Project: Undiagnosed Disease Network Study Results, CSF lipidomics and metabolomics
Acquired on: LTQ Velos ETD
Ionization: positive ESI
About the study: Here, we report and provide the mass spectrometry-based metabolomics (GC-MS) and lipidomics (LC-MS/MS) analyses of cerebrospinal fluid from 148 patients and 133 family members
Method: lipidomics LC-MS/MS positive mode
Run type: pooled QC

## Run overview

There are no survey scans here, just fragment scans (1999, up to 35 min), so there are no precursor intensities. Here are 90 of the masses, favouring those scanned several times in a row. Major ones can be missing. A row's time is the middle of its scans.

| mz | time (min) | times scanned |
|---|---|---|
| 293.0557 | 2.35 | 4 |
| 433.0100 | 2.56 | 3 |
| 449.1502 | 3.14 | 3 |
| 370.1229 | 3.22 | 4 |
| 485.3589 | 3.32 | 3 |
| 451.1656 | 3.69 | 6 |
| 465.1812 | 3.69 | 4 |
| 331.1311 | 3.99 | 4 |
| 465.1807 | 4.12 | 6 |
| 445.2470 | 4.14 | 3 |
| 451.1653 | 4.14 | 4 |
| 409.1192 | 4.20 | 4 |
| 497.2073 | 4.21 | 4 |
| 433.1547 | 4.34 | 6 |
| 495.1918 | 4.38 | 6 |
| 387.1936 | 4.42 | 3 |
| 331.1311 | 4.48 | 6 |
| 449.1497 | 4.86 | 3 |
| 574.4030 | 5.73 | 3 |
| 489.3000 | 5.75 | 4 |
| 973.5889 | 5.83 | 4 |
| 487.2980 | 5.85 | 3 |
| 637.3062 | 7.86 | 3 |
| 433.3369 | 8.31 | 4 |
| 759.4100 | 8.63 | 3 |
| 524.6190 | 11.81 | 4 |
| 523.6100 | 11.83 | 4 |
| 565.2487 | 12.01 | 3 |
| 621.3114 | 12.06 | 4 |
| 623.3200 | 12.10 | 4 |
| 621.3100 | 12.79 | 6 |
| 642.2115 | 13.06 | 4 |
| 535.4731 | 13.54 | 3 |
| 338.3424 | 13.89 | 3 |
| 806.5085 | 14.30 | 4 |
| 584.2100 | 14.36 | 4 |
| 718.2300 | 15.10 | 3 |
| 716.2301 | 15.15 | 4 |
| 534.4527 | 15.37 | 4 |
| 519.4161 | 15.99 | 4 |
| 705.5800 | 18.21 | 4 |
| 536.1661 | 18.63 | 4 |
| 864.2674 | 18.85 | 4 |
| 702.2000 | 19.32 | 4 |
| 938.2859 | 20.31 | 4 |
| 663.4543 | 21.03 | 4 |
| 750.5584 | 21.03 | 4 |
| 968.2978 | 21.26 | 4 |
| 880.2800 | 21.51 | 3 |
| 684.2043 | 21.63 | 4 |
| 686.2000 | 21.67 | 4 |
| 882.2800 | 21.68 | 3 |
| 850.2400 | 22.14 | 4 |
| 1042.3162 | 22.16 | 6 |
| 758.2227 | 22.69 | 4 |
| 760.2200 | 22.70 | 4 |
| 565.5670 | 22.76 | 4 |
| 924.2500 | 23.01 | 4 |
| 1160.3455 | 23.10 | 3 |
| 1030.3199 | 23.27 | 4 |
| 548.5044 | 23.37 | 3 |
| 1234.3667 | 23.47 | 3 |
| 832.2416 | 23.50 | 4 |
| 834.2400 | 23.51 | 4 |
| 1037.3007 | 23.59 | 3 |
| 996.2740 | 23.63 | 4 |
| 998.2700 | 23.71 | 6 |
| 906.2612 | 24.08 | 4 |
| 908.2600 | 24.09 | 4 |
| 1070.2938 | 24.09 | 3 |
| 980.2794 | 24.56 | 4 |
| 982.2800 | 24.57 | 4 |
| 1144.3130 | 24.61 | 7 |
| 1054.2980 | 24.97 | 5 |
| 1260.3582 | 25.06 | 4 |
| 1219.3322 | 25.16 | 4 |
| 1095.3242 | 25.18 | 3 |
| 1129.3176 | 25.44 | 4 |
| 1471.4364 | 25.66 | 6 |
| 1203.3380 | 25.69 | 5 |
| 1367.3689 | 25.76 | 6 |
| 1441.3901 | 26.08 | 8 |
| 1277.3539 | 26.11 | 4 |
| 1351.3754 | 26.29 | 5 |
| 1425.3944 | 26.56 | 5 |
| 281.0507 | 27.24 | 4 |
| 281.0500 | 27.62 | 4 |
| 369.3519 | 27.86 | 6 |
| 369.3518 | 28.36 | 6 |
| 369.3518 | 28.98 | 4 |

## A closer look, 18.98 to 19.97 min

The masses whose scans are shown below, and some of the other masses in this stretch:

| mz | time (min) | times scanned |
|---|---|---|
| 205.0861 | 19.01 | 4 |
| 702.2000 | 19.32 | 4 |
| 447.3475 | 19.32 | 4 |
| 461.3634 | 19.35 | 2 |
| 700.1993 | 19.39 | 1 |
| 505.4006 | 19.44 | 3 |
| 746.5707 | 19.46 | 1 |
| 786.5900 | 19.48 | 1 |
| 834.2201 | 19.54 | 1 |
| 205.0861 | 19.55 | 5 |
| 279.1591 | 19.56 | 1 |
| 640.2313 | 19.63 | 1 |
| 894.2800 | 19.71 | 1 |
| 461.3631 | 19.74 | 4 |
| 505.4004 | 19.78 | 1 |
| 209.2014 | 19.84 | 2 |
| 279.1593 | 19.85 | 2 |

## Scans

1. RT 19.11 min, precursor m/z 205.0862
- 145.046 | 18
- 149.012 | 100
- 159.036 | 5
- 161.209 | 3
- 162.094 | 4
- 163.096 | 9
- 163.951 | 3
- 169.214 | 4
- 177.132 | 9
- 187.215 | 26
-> Composition C12H13O3+; not identified further. A better scan would help confirm this. Some main peaks are unassigned, so the spectrum may be mixed.

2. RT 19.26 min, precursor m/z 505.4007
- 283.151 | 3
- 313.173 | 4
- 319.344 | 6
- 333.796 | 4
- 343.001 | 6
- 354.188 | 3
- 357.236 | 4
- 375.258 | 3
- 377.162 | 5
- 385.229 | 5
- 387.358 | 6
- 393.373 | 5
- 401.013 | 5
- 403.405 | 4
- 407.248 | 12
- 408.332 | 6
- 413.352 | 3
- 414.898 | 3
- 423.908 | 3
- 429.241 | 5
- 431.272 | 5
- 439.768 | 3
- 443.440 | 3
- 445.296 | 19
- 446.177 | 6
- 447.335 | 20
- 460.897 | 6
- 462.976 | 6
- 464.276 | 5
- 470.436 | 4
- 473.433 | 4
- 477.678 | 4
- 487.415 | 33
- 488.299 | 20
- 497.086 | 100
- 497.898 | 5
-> Ion formula probably C30H53N2O4+. A better scan would help confirm this. Some main peaks are unassigned, so the spectrum may be mixed.

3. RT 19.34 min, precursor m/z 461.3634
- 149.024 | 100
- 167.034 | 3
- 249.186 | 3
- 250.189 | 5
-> Ion formula probably C29H49O4+. Confidence 0.72.

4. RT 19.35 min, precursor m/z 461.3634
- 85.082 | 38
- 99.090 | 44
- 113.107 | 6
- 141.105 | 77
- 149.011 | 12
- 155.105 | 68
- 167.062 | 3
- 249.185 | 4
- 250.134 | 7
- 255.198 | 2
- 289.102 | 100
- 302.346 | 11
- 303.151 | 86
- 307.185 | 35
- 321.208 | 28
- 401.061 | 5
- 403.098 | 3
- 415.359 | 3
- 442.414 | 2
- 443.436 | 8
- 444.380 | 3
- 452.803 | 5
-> Composition C29H49O4+; not identified further. A better scan would help confirm this. Some main peaks are unassigned, so the spectrum may be mixed.

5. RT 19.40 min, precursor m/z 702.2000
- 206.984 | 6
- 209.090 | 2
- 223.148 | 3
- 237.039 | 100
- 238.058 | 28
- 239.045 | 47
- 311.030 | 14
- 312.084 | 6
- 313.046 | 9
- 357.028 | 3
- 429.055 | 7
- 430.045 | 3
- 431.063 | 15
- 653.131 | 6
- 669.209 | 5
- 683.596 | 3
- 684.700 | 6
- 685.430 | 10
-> No formula scored well. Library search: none.

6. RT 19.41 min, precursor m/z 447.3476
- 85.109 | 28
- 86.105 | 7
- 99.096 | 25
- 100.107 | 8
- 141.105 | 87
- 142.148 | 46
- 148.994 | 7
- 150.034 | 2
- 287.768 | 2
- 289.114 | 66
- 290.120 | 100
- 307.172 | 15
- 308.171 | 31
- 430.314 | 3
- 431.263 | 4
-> Ion formula probably C28H47O4+. A better scan would help confirm this. Some main peaks are unassigned, so the spectrum may be mixed.

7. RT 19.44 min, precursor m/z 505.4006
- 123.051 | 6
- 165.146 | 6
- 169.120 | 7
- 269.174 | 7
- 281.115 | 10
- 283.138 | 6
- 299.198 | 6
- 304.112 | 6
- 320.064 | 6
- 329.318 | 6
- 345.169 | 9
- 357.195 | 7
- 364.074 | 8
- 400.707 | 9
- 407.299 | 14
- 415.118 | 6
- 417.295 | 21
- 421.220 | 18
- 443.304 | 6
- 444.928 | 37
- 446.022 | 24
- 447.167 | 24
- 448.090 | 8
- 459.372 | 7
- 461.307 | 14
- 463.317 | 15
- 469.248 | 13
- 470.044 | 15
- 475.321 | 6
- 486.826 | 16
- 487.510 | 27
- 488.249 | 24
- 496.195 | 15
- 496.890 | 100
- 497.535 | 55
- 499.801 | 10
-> Ion formula probably C30H53N2O4+. A better scan would help confirm this.

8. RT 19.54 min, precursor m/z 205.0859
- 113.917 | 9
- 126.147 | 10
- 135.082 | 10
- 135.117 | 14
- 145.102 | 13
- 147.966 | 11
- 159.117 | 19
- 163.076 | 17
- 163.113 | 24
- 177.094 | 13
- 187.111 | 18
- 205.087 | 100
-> Precursor loses C2H2O to 163.076. Ion formula probably C12H13O3+. A better scan would help confirm this.

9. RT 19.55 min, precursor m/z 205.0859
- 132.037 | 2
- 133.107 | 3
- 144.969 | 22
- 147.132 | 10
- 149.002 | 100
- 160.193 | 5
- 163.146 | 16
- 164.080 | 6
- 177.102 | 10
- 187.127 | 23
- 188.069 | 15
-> Ion formula probably C12H13O3+. A better scan would help confirm this. Some main peaks are unassigned, so the spectrum may be mixed.

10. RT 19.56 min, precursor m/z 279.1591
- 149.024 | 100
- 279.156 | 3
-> C16H23O4+; most likely C16H22O4 as [M+H]+. No structure assigned. Confidence 0.85. Class: Benzene and substituted derivatives.
Chance of each structure for C16H22O4 [M+H]+: Dibutyl phthalate, CCCCOC(=O)c1ccccc1C(=O)OCCCC 0.34; Octyl hydrogen phthalate, CCCCCCCCOC(=O)c1ccccc1C(=O)O 0.06; Diisobutyl phthalate, CC(C)COC(=O)c1ccccc1C(=O)OCC(C)C 0.06; other 0.54

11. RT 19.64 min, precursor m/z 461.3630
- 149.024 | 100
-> C29H49O4+; most likely C29H48O4 as [M+H]+. No structure assigned. Confidence 0.98.
Chance of each structure for C29H48O4 [M+H]+: 1-O-decyl 2-O-undecyl benzene-1,2-dicarboxylate, CCCCCCCCCCCOC(=O)c1ccccc1C(=O)OCCCCCCCCCC 0.23; 2-henicosoxycarbonylbenzoic acid, CCCCCCCCCCCCCCCCCCCCCOC(=O)c1ccccc1C(=O)O 0.11; other 0.66

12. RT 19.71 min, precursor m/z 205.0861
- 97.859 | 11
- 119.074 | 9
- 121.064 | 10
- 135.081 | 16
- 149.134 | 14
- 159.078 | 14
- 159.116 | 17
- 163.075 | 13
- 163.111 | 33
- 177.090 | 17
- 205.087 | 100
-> Precursor loses C2H2O to 163.075. Peaks explained: 163.075 C10H11O2+, 135.081 C9H11O+, 121.064 C8H9O+. Ion formula probably C12H13O3+.

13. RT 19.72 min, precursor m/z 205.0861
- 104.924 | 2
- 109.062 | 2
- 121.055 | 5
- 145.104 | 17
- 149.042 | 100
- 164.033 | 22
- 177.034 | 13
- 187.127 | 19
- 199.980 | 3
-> Ion formula probably C12H13O3+. A better scan would help confirm this. Some main peaks are unassigned, so the spectrum may be mixed.

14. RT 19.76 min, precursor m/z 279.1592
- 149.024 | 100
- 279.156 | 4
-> C16H23O4+; most likely C16H22O4 as [M+H]+. No structure assigned. Confidence 0.86.
Chance of each structure for C16H22O4 [M+H]+: Dibutyl phthalate, CCCCOC(=O)c1ccccc1C(=O)OCCCC 0.35; Diisobutyl phthalate, CC(C)COC(=O)c1ccccc1C(=O)OCC(C)C 0.06; Octyl hydrogen phthalate, CCCCCCCCOC(=O)c1ccccc1C(=O)O 0.06; other 0.53

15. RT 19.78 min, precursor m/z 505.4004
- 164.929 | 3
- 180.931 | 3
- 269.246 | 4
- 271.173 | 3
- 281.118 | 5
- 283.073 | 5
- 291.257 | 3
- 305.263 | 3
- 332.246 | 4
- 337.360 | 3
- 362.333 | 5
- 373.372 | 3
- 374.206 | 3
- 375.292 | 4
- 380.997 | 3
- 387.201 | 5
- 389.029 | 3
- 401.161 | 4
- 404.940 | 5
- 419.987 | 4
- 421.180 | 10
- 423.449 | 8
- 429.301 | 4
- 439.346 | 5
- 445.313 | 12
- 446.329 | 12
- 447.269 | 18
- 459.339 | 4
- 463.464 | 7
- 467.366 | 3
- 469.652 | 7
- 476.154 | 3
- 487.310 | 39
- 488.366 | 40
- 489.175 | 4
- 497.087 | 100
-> Ion formula probably C30H53N2O4+. A better scan would help confirm this. Some main peaks are unassigned, so the spectrum may be mixed.

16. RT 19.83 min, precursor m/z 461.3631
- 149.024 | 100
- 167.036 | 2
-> C29H49O4+; most likely C29H48O4 as [M+H]+. No structure assigned. Confidence 0.91. Class: Benzene and substituted derivatives.
Chance of each structure for C29H48O4 [M+H]+: 1-O-decyl 2-O-undecyl benzene-1,2-dicarboxylate, CCCCCCCCCCCOC(=O)c1ccccc1C(=O)OCCCCCCCCCC 0.16; 2-henicosoxycarbonylbenzoic acid, CCCCCCCCCCCCCCCCCCCCCOC(=O)c1ccccc1C(=O)O 0.10; 2-O-heptan-2-yl 1-O-tetradecyl benzene-1,2-dicarboxylate, CCCCCCCCCCCCCCOC(=O)c1ccccc1C(=O)OC(C)CCCCC 0.03; other 0.71

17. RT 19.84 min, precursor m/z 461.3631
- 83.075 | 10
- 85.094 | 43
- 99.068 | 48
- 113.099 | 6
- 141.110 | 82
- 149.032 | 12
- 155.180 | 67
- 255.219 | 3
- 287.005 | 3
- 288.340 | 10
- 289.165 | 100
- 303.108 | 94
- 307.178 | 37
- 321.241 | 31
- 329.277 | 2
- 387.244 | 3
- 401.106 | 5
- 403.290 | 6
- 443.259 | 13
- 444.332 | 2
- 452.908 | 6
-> Composition C29H49O4+; not identified further. A better scan would help confirm this. Some main peaks are unassigned, so the spectrum may be mixed.

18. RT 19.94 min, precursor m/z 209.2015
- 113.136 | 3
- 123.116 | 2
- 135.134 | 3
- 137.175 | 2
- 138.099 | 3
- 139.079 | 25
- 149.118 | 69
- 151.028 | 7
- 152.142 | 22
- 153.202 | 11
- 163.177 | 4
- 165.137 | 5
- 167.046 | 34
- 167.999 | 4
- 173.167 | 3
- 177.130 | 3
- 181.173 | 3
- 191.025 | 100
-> Composition C13H25N2+; not identified further. A better scan would help confirm this. Some main peaks are unassigned, so the spectrum may be mixed.

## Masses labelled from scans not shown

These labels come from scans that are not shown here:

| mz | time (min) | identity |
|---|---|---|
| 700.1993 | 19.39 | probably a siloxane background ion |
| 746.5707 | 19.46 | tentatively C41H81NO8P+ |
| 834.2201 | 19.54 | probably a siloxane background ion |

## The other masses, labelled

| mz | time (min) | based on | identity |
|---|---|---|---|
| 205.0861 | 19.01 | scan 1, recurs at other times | probably C12H13O3+ (the spectrum may be mixed) (perhaps background, or a peak's tail) |
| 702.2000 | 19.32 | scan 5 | not assigned |
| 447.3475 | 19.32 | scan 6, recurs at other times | tentatively C28H47O4+ (the spectrum may be mixed) (perhaps background, or a peak's tail) |
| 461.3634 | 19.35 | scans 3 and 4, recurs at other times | tentatively C29H49O4+ (perhaps background, or a peak's tail) |
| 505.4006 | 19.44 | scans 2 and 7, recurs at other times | tentatively C30H53N2O4+ (the spectrum may be mixed) (perhaps background, or a peak's tail) |
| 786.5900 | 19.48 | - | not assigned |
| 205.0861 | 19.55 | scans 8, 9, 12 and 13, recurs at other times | tentatively C12H13O3+ (perhaps background, or a peak's tail) |
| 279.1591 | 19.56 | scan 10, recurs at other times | probably C16H22O4 [M+H]+ (perhaps background, or a peak's tail) |
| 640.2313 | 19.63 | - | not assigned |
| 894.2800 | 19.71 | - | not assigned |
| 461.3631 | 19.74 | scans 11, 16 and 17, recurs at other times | probably C29H48O4 [M+H]+ (perhaps background, or a peak's tail) |
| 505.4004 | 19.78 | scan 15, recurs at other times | tentatively C30H53N2O4+ (the spectrum may be mixed) (perhaps background, or a peak's tail) |
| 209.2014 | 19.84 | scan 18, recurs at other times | probably C13H25N2+ (the spectrum may be mixed) (perhaps background, or a peak's tail) |
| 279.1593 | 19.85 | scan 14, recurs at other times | probably C16H22O4 [M+H]+ (perhaps background, or a peak's tail) |